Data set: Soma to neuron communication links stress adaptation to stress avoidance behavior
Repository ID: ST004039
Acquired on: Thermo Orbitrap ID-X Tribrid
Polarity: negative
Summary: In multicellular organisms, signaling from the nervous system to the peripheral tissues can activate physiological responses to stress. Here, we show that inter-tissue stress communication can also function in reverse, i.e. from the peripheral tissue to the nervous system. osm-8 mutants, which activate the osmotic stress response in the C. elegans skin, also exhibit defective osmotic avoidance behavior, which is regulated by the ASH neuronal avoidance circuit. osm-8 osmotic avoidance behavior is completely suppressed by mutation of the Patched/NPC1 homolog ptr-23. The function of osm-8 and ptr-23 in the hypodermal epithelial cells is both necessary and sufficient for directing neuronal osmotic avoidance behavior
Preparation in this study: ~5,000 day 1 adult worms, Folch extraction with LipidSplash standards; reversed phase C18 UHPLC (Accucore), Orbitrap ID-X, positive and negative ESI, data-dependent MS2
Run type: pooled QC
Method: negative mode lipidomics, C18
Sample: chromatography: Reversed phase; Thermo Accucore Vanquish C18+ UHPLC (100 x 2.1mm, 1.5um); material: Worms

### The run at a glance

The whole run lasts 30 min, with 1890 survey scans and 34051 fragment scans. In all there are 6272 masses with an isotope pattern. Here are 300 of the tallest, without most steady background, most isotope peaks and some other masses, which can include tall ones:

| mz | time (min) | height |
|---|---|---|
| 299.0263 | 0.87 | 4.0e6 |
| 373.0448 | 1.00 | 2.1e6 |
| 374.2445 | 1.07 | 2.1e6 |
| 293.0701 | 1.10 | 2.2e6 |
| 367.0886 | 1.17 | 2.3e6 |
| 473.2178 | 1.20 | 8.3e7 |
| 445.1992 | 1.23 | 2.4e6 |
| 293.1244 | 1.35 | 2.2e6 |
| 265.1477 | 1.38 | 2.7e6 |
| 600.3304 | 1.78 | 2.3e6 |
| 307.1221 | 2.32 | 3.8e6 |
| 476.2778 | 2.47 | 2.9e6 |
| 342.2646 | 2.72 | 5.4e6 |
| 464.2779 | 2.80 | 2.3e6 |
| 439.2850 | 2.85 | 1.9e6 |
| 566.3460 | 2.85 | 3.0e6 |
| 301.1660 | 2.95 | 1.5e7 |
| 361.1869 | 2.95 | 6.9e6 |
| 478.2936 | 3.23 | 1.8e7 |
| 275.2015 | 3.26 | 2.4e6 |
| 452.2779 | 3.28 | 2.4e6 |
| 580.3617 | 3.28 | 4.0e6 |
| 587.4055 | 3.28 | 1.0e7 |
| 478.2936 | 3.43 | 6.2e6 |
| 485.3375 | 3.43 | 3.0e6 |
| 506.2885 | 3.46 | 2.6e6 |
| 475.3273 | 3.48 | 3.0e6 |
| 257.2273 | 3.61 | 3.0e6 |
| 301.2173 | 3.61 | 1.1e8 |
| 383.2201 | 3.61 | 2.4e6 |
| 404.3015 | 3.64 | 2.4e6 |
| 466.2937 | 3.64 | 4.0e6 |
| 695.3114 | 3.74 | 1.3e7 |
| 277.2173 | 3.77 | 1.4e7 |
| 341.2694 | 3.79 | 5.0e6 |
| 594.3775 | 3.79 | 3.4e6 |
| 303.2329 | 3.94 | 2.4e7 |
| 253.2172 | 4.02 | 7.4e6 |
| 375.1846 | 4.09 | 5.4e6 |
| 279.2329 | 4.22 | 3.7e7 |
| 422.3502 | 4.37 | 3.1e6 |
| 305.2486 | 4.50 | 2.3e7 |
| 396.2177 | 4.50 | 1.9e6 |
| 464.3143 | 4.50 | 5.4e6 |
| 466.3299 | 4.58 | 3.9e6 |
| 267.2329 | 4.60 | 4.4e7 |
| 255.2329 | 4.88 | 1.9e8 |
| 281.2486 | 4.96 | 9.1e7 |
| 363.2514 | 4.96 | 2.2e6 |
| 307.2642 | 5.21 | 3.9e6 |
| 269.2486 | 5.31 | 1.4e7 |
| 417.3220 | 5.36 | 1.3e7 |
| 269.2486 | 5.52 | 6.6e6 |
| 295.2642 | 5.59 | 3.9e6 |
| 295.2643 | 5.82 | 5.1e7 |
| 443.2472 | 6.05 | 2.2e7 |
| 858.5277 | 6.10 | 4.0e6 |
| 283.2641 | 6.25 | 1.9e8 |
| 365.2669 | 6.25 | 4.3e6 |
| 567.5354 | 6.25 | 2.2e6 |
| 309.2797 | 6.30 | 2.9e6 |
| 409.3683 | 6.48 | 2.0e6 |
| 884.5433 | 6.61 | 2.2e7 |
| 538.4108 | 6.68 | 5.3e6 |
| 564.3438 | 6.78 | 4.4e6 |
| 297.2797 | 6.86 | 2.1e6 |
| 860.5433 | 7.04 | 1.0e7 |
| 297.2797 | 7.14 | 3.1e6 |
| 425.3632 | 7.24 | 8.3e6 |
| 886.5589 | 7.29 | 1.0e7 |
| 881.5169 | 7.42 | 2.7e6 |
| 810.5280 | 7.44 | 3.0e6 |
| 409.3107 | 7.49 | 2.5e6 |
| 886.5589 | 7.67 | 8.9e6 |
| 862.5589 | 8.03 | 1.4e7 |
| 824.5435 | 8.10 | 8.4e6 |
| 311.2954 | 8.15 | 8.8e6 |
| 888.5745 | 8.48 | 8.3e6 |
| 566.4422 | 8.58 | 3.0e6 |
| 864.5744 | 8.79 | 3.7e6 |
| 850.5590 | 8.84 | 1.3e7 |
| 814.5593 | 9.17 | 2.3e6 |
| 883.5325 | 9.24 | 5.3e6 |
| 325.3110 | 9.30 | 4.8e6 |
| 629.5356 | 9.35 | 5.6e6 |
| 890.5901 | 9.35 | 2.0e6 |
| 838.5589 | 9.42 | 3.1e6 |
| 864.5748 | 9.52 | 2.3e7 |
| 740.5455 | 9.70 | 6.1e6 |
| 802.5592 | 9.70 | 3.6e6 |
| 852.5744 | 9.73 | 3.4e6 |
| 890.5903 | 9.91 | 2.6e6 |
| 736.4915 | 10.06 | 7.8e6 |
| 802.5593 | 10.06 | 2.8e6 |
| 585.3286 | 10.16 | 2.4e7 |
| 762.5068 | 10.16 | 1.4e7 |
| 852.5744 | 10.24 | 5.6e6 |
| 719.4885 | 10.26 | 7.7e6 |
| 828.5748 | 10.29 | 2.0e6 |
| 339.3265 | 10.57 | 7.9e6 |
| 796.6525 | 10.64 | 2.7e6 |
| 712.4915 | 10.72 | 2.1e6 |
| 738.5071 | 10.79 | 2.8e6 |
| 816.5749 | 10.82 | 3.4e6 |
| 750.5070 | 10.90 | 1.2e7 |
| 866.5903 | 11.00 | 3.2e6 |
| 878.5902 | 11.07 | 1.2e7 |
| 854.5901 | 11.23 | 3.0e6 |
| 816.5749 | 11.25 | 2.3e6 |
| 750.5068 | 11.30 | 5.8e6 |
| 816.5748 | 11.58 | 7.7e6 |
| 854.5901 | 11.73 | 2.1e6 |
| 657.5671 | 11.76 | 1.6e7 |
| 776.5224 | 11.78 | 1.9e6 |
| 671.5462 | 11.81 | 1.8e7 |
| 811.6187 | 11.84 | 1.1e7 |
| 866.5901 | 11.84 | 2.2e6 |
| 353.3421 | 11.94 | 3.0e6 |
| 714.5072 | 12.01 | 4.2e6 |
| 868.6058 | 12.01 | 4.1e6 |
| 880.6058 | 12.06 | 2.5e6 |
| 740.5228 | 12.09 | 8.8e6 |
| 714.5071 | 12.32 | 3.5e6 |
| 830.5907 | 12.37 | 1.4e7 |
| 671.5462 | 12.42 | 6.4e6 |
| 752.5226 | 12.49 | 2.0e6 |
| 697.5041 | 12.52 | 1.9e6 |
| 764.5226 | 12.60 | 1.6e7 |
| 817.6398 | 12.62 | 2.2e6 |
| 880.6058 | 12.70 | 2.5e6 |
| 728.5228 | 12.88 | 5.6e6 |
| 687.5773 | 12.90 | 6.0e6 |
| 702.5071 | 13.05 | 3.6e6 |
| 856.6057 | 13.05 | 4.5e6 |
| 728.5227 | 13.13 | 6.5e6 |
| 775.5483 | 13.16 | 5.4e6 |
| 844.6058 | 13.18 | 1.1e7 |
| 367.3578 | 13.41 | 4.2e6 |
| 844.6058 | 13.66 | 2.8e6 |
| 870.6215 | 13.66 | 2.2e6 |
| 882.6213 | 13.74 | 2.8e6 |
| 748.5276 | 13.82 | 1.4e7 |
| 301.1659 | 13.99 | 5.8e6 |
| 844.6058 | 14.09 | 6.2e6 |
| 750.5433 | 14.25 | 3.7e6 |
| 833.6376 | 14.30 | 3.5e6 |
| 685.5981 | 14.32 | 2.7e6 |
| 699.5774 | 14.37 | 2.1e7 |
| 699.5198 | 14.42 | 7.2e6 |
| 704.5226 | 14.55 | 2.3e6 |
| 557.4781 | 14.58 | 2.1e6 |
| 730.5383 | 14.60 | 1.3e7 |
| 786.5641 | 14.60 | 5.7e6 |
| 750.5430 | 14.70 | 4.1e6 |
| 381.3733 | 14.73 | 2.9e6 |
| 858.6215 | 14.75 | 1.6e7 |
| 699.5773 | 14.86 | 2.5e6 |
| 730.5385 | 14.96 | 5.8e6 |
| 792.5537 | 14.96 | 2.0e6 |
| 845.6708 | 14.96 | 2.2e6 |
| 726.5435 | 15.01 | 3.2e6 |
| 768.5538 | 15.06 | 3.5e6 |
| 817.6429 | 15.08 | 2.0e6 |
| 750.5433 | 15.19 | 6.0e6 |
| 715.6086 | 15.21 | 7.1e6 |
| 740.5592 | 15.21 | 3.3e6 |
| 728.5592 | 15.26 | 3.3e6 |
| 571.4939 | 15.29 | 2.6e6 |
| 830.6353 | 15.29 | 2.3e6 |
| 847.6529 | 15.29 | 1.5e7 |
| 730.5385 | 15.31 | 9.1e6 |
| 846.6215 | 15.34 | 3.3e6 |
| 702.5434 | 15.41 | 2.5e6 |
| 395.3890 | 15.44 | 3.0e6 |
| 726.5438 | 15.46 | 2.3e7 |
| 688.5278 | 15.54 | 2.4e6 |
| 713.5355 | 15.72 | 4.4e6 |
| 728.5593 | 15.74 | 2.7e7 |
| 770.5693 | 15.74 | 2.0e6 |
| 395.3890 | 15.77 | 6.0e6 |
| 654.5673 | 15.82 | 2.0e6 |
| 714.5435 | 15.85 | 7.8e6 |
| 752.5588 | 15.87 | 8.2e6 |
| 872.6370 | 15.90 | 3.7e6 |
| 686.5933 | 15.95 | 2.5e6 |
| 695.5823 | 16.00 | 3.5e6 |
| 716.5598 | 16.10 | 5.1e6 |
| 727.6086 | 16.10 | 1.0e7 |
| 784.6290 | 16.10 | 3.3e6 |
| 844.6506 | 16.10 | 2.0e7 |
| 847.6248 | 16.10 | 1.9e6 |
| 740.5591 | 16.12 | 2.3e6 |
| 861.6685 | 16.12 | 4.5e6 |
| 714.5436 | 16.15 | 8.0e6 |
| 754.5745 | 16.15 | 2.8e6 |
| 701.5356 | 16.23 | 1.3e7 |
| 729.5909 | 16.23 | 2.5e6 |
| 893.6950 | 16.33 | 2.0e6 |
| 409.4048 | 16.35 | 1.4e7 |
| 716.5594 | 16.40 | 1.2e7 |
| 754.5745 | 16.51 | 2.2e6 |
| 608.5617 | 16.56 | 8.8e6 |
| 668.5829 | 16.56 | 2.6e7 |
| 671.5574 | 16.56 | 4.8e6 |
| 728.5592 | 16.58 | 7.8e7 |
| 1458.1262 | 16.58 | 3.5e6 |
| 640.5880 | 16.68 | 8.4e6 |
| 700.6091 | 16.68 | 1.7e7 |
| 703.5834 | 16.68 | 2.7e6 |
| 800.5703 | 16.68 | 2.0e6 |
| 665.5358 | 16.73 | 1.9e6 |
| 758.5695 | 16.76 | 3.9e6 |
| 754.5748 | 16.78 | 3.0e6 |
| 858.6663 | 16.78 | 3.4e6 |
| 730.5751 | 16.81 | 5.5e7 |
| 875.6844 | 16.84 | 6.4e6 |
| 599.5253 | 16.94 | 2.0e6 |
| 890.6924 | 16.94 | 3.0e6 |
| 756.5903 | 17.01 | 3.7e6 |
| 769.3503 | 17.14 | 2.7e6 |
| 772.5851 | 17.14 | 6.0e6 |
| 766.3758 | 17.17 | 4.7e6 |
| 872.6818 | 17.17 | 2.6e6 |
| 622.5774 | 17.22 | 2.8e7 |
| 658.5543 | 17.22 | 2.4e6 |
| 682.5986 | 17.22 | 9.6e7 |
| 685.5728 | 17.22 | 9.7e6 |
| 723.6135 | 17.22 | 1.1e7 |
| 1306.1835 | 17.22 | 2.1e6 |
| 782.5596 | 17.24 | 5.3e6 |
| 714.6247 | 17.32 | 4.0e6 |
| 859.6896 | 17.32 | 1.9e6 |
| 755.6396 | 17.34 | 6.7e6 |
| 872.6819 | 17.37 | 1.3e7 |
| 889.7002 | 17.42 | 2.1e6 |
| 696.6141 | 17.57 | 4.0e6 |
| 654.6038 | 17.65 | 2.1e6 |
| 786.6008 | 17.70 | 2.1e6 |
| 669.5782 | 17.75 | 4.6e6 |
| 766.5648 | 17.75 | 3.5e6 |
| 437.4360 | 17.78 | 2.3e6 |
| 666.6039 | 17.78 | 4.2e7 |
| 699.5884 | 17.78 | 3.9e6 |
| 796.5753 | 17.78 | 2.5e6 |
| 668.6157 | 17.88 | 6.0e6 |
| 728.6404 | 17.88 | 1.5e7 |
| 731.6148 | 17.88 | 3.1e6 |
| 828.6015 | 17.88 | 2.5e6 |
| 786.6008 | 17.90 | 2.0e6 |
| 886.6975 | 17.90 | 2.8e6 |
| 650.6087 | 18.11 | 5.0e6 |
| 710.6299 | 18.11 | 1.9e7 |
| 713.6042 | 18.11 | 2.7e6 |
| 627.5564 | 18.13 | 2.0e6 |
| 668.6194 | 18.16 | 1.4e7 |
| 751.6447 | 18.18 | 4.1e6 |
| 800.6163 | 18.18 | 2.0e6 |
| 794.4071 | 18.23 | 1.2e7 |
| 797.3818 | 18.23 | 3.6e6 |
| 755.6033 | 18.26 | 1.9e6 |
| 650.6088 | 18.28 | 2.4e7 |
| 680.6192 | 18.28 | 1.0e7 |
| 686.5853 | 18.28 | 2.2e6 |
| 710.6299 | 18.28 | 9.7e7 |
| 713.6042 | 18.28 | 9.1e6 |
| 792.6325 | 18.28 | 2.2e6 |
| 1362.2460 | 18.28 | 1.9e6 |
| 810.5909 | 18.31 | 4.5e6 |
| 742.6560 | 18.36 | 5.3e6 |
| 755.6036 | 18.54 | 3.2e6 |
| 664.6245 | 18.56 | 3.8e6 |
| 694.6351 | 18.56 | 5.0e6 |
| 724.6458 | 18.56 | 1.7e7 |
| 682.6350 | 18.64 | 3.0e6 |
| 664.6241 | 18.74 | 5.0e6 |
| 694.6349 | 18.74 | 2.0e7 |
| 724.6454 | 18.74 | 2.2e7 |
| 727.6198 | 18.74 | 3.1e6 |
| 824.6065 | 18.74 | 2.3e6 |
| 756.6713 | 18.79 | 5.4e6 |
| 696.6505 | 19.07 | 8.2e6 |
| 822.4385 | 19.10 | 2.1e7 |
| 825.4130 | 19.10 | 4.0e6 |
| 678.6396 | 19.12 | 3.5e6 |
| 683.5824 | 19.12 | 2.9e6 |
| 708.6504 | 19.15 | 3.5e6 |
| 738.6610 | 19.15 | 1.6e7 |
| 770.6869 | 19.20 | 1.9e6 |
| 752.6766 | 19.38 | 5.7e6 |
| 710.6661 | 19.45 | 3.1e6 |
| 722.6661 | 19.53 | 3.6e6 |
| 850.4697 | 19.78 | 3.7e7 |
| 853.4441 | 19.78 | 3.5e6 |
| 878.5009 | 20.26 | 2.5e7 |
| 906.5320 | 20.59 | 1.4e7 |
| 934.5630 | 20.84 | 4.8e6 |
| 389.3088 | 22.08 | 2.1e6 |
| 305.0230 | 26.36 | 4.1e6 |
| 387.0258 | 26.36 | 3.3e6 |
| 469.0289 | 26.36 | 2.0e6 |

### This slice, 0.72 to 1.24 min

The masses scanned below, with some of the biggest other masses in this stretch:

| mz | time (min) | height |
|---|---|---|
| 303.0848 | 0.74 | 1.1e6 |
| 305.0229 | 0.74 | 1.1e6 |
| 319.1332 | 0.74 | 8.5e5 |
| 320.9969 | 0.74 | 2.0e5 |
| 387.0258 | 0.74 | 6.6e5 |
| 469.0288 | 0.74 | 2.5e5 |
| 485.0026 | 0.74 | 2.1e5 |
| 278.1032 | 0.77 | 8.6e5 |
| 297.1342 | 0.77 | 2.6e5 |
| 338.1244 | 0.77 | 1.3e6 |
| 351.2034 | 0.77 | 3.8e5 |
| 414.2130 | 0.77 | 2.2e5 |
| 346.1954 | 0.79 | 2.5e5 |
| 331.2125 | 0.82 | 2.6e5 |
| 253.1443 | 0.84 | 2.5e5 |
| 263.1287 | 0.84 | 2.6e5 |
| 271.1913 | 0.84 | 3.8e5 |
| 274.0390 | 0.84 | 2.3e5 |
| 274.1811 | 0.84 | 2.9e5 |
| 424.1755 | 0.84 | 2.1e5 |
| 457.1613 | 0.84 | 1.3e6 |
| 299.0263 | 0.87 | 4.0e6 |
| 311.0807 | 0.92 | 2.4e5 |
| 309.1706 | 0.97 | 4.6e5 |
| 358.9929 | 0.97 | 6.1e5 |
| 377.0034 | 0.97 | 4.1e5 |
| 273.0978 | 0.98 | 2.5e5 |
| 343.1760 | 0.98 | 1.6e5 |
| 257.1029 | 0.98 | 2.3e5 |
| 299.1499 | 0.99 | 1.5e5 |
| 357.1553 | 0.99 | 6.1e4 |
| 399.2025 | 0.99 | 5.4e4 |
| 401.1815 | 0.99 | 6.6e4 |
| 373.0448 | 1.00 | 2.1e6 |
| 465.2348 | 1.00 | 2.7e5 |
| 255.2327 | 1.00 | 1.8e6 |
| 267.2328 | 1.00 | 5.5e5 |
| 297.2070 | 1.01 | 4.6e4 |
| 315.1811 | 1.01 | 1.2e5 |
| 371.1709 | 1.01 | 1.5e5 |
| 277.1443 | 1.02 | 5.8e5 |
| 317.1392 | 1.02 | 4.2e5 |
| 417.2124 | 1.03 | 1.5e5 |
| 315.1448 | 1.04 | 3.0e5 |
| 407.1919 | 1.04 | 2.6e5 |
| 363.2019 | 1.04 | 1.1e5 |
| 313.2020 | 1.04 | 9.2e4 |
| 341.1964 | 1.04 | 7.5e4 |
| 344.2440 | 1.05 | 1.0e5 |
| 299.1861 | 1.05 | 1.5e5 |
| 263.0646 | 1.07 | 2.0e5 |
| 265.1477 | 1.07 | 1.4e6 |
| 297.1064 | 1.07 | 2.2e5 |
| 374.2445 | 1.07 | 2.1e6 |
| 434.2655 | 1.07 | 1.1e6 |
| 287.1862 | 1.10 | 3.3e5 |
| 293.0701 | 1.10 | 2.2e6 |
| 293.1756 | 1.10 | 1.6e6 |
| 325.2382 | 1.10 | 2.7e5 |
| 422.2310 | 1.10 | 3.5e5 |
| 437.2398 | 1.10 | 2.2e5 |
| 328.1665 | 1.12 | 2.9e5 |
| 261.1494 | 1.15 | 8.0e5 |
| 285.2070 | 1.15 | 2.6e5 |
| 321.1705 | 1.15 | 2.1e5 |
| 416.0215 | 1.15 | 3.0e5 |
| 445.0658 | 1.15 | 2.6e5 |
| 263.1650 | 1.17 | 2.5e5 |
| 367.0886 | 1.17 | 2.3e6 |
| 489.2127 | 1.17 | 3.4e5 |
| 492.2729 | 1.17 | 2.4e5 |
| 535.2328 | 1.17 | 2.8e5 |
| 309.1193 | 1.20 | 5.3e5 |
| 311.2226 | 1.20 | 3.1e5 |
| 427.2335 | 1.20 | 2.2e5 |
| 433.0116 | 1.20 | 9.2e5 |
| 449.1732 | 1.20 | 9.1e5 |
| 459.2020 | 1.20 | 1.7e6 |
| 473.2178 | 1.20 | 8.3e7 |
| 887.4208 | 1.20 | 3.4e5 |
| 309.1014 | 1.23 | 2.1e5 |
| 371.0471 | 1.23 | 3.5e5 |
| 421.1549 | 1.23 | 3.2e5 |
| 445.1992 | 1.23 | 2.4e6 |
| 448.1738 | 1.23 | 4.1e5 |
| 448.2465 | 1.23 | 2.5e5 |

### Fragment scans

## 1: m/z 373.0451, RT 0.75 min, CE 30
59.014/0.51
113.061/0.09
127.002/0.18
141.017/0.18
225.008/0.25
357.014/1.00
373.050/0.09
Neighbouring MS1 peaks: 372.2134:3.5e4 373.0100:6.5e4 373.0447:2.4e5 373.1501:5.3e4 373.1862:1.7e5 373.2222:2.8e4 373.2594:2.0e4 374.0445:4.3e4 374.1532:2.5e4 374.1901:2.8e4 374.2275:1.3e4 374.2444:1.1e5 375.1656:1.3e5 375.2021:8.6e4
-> No annotation. The spectrum may be mixed.

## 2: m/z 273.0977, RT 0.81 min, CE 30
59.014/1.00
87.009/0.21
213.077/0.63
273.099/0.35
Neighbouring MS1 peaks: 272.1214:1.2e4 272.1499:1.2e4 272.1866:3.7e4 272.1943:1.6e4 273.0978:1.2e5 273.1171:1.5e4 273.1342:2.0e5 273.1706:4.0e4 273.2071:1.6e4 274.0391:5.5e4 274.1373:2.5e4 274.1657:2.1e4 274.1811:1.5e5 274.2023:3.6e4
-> Composition C12H17O7-; not identified further.
Fragment ions:
- m/z 273.099 C12H17O7- precursor
- m/z 213.077 C10H13O5- (C2H4O2 lost)
- m/z 87.009 C3H3O3-
- m/z 59.014 C2H3O2-

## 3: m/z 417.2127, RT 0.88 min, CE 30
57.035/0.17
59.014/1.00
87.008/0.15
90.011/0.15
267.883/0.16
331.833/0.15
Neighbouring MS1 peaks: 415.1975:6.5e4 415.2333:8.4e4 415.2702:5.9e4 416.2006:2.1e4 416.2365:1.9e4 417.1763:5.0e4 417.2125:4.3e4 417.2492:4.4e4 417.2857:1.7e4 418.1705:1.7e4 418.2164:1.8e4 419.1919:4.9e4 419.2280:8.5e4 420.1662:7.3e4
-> Composition C20H33O9-; not identified further.
Fragment ions:
- m/z 87.008 C3H3O3-
- m/z 59.014 C2H3O2-
- m/z 57.035 C3H5O-

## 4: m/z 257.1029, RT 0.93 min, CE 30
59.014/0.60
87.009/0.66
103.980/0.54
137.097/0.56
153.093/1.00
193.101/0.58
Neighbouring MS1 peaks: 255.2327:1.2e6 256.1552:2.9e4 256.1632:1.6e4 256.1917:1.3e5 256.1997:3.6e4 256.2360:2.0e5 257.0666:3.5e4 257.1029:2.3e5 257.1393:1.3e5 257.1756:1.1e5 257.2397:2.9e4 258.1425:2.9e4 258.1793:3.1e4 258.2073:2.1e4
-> Ion formula probably C12H17O6-. The spectrum may be mixed.
Chance of each structure for C12H18O6 [M-H]-:
- 2-(1-methoxy-1-oxoheptan-3-ylidene)butanedioic acid, CCCCC(CC(=O)OC)=C(CC(=O)O)C(=O)O 10%
- CC(=O)C(C)(C)C(=O)OOC(=O)C(C)(C)C(C)=O 3%
- something else 87%
Fragment ions:
- m/z 153.093 C9H13O2-
- m/z 137.097 C9H13O-
- m/z 87.009 C3H3O3-
- m/z 59.014 C2H3O2-

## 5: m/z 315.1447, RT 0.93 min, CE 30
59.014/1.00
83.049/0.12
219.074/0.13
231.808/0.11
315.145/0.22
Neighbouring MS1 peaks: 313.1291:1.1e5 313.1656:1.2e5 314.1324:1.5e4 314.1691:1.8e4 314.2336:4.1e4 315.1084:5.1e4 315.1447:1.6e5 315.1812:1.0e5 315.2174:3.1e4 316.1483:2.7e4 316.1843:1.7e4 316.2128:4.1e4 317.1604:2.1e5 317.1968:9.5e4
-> Ion formula probably C15H23O7-. The spectrum may be mixed.
Fragment ions:
- m/z 315.145 C15H23O7- precursor
- m/z 83.049 C5H7O-
- m/z 59.014 C2H3O2-

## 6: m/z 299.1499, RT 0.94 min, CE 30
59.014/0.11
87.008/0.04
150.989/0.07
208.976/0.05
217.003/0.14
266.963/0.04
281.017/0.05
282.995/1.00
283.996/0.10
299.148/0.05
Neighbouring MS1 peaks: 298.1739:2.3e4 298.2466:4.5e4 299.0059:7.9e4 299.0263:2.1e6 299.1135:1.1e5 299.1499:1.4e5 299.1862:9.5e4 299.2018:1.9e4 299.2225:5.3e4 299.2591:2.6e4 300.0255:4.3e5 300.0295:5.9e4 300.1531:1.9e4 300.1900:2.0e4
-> Ion formula probably C15H23O6-. This ion alone may not settle the call. The spectrum may be mixed.

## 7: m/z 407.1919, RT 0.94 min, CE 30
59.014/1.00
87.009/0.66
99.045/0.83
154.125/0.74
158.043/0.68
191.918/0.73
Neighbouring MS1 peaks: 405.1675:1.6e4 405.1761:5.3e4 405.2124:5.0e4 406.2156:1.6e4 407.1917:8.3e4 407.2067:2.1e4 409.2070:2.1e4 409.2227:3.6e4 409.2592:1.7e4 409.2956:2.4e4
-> Composition C18H31O10-; not identified further. This ion alone may not settle the call.
Fragment ions:
- m/z 99.045 C5H7O2-
- m/z 87.009 C3H3O3-
- m/z 59.014 C2H3O2-

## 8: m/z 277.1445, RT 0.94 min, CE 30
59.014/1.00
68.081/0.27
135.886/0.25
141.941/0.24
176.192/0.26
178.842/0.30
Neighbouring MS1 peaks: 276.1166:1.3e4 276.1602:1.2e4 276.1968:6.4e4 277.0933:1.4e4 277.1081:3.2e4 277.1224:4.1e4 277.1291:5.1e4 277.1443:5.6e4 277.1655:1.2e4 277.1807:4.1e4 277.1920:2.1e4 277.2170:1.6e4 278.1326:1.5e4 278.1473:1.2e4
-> Ion formula probably C16H21O4-. Much of the strong signal is not assigned to this ion. The spectrum may be mixed.

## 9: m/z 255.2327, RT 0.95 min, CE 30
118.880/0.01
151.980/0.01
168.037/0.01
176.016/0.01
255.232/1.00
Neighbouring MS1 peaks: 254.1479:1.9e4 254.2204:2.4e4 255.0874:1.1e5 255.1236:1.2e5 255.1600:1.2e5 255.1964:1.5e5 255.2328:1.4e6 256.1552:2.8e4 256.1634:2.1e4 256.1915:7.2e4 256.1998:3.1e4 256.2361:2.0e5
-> Ion formula probably C16H31O2-. This scan alone may not settle the call.

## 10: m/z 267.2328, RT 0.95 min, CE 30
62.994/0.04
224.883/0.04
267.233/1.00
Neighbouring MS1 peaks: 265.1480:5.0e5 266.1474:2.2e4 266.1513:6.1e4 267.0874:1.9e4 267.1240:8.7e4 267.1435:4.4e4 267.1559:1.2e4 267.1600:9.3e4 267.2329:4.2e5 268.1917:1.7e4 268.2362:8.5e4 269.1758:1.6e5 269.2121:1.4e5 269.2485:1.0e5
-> Ion formula probably C17H31O2-. This scan alone may not settle the call.

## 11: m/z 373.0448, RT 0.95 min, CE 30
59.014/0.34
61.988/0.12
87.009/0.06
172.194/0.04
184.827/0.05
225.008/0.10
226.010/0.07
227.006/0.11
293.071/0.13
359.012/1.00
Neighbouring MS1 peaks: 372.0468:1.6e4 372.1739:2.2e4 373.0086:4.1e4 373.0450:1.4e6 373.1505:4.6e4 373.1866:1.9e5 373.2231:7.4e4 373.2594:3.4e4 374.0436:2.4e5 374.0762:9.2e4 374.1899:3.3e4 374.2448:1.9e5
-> Unassigned.

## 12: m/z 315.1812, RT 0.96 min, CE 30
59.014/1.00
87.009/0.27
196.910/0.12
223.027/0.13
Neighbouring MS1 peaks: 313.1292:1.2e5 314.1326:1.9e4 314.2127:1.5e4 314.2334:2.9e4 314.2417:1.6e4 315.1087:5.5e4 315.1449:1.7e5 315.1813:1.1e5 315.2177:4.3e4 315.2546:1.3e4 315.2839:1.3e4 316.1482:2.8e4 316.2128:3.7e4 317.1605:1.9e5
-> Ion formula probably C16H27O6-. The spectrum may be mixed.
Fragment ions:
- m/z 87.009 C3H3O3-
- m/z 59.014 C2H3O2-

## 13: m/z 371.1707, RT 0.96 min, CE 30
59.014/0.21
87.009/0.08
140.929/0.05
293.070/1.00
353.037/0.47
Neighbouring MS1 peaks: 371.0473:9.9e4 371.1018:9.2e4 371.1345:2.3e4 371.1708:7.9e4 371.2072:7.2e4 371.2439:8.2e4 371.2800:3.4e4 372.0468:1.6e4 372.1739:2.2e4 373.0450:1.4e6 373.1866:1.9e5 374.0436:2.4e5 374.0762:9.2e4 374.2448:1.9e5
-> Ion formula probably C18H27O8-. This ion alone may not settle the call. Much of the strong signal is not assigned to this ion. The spectrum may be mixed.

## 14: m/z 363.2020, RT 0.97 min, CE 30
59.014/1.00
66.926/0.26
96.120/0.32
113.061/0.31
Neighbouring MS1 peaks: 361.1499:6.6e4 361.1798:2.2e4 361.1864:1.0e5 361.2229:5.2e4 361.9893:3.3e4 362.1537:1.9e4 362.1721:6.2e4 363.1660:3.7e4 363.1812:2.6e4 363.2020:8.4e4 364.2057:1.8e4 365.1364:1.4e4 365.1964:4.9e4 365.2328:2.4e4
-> Ion formula probably C17H31O8-.
Fragment ions:
- m/z 113.061 C6H9O2-
- m/z 59.014 C2H3O2-

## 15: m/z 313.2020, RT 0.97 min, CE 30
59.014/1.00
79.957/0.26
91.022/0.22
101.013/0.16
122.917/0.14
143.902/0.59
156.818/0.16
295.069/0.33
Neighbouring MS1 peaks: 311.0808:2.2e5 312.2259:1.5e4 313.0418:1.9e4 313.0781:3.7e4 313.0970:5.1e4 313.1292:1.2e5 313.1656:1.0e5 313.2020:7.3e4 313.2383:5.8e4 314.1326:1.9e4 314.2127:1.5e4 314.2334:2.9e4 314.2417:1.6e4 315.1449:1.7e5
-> Composition C17H29O5-; not identified further. This scan alone may not settle the call. Much of the strong signal is not assigned to this ion. The spectrum may be mixed.

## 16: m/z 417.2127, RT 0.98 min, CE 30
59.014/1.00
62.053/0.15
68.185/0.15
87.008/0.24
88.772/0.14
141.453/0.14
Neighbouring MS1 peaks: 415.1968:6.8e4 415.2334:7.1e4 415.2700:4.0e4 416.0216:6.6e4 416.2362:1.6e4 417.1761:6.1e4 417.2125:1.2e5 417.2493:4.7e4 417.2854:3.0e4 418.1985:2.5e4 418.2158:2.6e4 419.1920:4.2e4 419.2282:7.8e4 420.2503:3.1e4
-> Composition C20H33O9-; not identified further. This scan alone may not settle the call. The spectrum may be mixed.
Fragment ions:
- m/z 87.008 C3H3O3-
- m/z 59.014 C2H3O2-

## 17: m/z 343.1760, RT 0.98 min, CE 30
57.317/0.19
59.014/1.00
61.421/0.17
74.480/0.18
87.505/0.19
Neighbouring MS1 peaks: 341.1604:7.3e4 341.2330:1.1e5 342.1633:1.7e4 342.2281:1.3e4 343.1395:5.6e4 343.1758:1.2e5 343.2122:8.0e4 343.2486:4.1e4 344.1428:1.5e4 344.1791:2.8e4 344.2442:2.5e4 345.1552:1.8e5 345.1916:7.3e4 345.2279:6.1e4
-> Composition C17H27O7-; not identified further. This scan alone may not settle the call. The spectrum may be mixed.
Fragment ions:
- m/z 59.014 C2H3O2-

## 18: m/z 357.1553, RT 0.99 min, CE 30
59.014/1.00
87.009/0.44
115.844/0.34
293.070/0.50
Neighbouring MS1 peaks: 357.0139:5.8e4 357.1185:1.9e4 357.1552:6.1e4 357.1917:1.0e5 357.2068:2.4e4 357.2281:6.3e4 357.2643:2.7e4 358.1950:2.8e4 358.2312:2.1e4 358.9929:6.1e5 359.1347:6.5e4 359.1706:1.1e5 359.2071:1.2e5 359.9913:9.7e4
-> Ion formula probably C17H25O8-. The spectrum may be mixed.
Fragment ions:
- m/z 87.009 C3H3O3-
- m/z 59.014 C2H3O2-

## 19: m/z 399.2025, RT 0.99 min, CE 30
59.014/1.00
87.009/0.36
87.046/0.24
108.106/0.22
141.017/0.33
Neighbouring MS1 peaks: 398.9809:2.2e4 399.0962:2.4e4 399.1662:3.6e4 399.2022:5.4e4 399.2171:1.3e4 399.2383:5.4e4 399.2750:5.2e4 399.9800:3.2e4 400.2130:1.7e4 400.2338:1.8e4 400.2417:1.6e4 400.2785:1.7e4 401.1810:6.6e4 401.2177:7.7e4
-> Ion formula probably C20H31O8-. This scan alone may not settle the call. The spectrum may be mixed.
Fragment ions:
- m/z 87.046 C4H7O2-
- m/z 87.009 C3H3O3-
- m/z 59.014 C2H3O2-

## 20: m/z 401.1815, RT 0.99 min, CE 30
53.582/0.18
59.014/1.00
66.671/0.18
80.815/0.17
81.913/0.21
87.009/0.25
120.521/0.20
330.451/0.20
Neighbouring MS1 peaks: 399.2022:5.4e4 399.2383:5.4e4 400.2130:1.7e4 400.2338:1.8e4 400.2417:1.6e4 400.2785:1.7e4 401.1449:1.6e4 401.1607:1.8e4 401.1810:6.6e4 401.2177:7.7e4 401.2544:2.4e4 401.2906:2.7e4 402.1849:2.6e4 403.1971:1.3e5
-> Composition C19H29O9-; not identified further. This scan alone may not settle the call. The spectrum may be mixed.
Fragment ions:
- m/z 87.009 C3H3O3-
- m/z 59.014 C2H3O2-

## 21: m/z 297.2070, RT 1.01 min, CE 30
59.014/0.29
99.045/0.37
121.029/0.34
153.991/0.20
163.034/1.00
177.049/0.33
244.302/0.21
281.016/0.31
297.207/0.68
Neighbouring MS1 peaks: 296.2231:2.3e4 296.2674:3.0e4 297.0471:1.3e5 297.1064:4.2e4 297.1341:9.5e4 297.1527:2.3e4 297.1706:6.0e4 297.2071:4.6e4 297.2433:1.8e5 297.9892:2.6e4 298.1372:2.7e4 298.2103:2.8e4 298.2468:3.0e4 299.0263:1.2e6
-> Unknown. The spectrum may be mixed.

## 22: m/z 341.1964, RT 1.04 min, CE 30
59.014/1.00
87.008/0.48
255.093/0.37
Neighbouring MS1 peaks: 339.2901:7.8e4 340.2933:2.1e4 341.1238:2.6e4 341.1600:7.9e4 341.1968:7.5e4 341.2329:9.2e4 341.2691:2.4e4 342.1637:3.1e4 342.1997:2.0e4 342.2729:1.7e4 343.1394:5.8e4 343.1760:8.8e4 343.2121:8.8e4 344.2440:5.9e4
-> Composition C18H29O6-; not identified further.
Fragment ions:
- m/z 87.008 C3H3O3-
- m/z 59.014 C2H3O2-

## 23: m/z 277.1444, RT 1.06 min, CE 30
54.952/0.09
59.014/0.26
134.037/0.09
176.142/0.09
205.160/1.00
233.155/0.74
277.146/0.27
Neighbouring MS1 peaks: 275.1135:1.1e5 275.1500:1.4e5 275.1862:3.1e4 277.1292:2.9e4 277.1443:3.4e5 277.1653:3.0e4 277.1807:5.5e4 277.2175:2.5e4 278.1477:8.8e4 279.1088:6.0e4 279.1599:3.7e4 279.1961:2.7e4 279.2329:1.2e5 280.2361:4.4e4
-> Likely formula C16H22O4 ([M-H]-, ion C16H21O4-).
Chance of each structure for C16H22O4 [M-H]-:
- CC1(C)CCCC2(C)C3C(=CCC12)C(=O)OC3OC=O 12%
- Octyl hydrogen phthalate, CCCCCCCCOC(=O)c1ccccc1C(=O)O 3%
- CC1=C(C(=O)C(=O)O)C(C)(C=O)CC2CC(C)(C)CC12 3%
- something else 82%
Fragment ions:
- m/z 277.146 C16H21O4- precursor
- m/z 233.155 C15H21O2- (CO2 lost)
- m/z 205.160 C14H21O- (C2O3 lost)
- m/z 59.014 C2H3O2-

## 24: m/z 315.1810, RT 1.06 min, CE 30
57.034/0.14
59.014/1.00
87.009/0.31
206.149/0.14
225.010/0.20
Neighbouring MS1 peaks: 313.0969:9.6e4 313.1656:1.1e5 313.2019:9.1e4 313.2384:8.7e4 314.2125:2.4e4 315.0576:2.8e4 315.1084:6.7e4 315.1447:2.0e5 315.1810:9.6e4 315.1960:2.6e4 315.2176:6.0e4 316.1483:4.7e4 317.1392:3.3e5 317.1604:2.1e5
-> Ion formula probably C16H27O6-. The spectrum may be mixed.
Fragment ions:
- m/z 87.009 C3H3O3-
- m/z 59.014 C2H3O2-
- m/z 57.034 C3H5O-

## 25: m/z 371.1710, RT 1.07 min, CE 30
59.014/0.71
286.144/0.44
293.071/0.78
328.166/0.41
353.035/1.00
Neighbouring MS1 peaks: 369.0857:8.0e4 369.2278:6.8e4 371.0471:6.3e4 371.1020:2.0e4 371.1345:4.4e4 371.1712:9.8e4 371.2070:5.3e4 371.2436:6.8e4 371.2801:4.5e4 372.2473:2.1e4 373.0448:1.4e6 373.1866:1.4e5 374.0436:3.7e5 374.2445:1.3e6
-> Composition C18H27O8-; not identified further. This ion alone may not settle the call. Much of the strong signal is not assigned to this ion. The spectrum may be mixed.

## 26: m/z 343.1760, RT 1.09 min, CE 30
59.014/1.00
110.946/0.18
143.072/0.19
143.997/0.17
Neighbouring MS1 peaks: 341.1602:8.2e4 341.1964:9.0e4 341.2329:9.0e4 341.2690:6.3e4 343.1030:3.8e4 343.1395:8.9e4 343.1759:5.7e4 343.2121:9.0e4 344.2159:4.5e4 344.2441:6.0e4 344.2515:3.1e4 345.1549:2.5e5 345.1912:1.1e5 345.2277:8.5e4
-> Ion formula probably C17H27O7-. The spectrum may be mixed.
Fragment ions:
- m/z 143.072 C7H11O3-
- m/z 59.014 C2H3O2-

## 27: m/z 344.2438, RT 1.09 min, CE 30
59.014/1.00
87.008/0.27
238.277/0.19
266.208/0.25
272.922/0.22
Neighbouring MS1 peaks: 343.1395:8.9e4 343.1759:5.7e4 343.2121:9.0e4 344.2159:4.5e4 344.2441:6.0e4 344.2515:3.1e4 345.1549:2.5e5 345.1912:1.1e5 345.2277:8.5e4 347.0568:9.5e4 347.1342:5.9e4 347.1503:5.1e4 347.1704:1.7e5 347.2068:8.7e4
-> Composition C18H34NO5-; not identified further.
Fragment ions:
- m/z 87.008 C3H3O3-
- m/z 59.014 C2H3O2-

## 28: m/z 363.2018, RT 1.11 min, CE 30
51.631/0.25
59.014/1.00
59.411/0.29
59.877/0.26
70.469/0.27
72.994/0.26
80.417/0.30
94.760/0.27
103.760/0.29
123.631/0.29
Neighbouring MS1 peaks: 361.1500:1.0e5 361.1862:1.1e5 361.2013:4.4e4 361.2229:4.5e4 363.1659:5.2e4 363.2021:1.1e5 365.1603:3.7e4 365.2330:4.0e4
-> Ion formula probably C17H31O8-. Much of the strong signal is not assigned to this ion.

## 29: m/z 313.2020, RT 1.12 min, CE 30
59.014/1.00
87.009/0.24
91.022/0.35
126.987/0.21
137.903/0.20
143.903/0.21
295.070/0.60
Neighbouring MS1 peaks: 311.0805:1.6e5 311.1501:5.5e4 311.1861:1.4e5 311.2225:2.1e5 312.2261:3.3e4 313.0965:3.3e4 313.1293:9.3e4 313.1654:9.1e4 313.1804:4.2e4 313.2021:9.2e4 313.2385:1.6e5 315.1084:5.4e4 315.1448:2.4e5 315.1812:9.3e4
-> Ion formula probably C17H29O5-. The spectrum may be mixed.

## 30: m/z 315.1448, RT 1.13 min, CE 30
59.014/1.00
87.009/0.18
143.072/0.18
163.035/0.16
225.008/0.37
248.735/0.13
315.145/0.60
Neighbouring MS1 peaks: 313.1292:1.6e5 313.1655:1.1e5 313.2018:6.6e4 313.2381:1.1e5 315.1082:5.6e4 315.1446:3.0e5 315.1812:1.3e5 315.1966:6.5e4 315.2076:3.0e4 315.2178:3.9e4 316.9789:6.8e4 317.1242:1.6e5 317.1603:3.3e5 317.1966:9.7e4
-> Ion formula probably C15H23O7-. This scan alone may not settle the call. The spectrum may be mixed.
Fragment ions:
- m/z 315.145 C15H23O7- precursor
- m/z 143.072 C7H11O3-
- m/z 87.009 C3H3O3-
- m/z 59.014 C2H3O2-

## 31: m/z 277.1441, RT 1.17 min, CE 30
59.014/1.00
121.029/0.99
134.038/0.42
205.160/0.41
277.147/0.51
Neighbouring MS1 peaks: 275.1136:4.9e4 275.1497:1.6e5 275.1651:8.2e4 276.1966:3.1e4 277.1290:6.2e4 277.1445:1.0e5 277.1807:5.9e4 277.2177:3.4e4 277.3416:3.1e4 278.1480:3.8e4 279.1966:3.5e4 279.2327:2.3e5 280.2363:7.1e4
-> Likely formula C16H22O4 ([M-H]-, ion C16H21O4-). The spectrum may be mixed.
Chance of each structure for C16H22O4 [M-H]-:
- Dibutyl phthalate, CCCCOC(=O)c1ccccc1C(=O)OCCCC 26%
- something else 74%
Fragment ions:
- m/z 277.147 C16H21O4- precursor
- m/z 205.160 C14H21O- (C2O3 lost)
- m/z 134.038 C8H6O2-•
- m/z 121.029 C7H5O2-
- m/z 59.014 C2H3O2-

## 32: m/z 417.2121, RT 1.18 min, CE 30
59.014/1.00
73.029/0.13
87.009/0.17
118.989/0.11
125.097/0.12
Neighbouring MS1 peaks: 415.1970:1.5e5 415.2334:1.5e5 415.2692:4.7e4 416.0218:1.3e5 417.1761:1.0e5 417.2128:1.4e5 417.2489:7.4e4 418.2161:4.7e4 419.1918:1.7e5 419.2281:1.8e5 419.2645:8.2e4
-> Composition C20H33O9-; not identified further.
Fragment ions:
- m/z 125.097 C8H13O-
- m/z 87.009 C3H3O3-
- m/z 73.029 C3H5O2-
- m/z 59.014 C2H3O2-

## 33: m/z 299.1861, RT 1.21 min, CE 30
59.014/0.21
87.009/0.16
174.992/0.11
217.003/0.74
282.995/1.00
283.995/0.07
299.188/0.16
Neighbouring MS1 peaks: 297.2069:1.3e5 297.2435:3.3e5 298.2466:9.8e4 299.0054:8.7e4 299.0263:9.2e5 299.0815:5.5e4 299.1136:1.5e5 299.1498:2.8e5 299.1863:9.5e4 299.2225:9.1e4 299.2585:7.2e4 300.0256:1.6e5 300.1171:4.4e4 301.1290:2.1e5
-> Ion formula probably C16H27O5-. This ion alone may not settle the call. The spectrum may be mixed.

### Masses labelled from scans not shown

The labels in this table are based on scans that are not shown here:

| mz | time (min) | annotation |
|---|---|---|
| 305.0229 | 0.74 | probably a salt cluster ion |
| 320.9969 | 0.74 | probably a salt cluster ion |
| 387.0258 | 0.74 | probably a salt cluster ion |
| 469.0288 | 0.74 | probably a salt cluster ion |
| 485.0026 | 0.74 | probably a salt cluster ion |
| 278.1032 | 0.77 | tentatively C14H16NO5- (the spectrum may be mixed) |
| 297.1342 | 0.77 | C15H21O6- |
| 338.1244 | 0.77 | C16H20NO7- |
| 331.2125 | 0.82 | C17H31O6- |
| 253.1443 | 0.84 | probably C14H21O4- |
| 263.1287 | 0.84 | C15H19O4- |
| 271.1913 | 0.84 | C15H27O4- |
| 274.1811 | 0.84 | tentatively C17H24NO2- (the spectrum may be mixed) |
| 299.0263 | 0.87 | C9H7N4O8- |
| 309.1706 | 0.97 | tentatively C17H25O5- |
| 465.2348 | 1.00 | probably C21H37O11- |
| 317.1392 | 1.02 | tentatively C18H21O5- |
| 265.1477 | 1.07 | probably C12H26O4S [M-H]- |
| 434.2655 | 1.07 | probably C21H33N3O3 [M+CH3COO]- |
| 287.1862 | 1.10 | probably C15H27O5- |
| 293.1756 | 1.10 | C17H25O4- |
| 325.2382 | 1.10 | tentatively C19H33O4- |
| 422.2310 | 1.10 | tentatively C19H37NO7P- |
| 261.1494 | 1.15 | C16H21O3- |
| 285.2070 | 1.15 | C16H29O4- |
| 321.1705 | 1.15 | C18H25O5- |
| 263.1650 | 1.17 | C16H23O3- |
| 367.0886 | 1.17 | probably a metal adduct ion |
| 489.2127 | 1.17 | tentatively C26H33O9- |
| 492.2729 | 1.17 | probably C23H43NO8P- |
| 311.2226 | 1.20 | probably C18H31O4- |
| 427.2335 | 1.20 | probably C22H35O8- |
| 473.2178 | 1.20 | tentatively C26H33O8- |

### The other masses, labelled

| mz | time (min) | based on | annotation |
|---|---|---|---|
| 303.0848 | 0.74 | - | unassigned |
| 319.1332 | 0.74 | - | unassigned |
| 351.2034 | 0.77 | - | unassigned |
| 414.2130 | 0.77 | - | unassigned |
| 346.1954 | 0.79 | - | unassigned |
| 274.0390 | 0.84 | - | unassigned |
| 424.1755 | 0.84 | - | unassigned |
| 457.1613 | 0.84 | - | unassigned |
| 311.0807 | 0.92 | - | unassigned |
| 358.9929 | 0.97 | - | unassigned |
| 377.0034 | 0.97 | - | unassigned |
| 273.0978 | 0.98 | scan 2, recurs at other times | C12H17O7- (perhaps background, or a peak's tail) |
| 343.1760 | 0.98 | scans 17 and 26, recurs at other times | probably C17H27O7- (the spectrum may be mixed) (perhaps background, or a peak's tail) |
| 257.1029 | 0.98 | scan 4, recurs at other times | tentatively C12H17O6- (the spectrum may be mixed) (perhaps background, or a peak's tail) |
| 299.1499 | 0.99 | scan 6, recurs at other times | tentatively C15H23O6- (the spectrum may be mixed) (perhaps background, or a peak's tail) |
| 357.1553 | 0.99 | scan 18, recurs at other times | tentatively C17H25O8- (the spectrum may be mixed) (perhaps background, or a peak's tail) |
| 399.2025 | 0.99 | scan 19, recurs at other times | tentatively C20H31O8- (the spectrum may be mixed) (perhaps background, or a peak's tail) |
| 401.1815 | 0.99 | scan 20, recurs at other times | probably C19H29O9- (the spectrum may be mixed) (perhaps background, or a peak's tail) |
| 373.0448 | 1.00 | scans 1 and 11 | unassigned |
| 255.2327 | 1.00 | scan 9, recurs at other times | tentatively C16H31O2- (perhaps background, or a peak's tail) |
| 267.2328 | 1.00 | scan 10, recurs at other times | tentatively C17H31O2- (perhaps background, or a peak's tail) |
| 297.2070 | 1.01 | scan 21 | unassigned |
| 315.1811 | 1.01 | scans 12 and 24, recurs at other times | tentatively C16H27O6- (the spectrum may be mixed) (perhaps background, or a peak's tail) |
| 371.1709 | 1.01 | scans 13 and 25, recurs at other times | tentatively C18H27O8- (the spectrum may be mixed) (perhaps background, or a peak's tail) |
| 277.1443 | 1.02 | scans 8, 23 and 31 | probably C16H22O4 [M-H]- |
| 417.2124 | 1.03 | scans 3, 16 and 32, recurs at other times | C20H33O9- (perhaps background, or a peak's tail) |
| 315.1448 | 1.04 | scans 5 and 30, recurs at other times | tentatively C15H23O7- (the spectrum may be mixed) (perhaps background, or a peak's tail) |
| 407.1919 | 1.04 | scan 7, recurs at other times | probably C18H31O10- (perhaps background, or a peak's tail) |
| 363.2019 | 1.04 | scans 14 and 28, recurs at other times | tentatively C17H31O8- (perhaps background, or a peak's tail) |
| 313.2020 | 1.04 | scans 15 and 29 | probably C17H29O5- (the spectrum may be mixed) |
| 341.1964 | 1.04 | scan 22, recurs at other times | C18H29O6- (perhaps background, or a peak's tail) |
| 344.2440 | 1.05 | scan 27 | C18H34NO5- |
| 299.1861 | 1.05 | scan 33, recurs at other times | tentatively C16H27O5- (the spectrum may be mixed) (perhaps background, or a peak's tail) |
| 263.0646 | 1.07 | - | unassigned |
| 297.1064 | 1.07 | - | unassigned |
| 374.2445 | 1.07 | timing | probably [M-H]- of the molecule that gives 434.2655 (C21H33N3O3) |
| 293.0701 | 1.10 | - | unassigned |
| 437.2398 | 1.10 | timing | probably [M+NO3]- of the molecule that gives 434.2655 (C21H33N3O3) |
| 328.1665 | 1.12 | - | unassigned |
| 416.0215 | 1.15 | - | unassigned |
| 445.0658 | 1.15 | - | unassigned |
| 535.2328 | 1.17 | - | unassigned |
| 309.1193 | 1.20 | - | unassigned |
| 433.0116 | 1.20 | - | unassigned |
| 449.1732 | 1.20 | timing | probably [M+Cl]- of the molecule that gives 473.2178 (tentatively C24H30O6) |
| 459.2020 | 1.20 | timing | probably [M+HCOO]- of the molecule that gives 473.2178 (tentatively C24H30O6) |
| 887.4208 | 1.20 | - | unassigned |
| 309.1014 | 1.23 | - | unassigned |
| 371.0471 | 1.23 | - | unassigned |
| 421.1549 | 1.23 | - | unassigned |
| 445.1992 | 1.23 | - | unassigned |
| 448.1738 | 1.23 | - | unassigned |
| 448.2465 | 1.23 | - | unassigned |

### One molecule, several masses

- At 1.07 min, 3 masses probably come from one molecule, C21H33N3O3: 434.2655 [M+CH3COO]-, 374.2445 [M-H]- and 437.2398 [M+NO3]-.
- At 1.20 min, 3 masses probably come from one molecule, C24H30O6: 473.2178 [M+CH3COO]-, 459.2020 [M+HCOO]- and 449.1732 [M+Cl]-.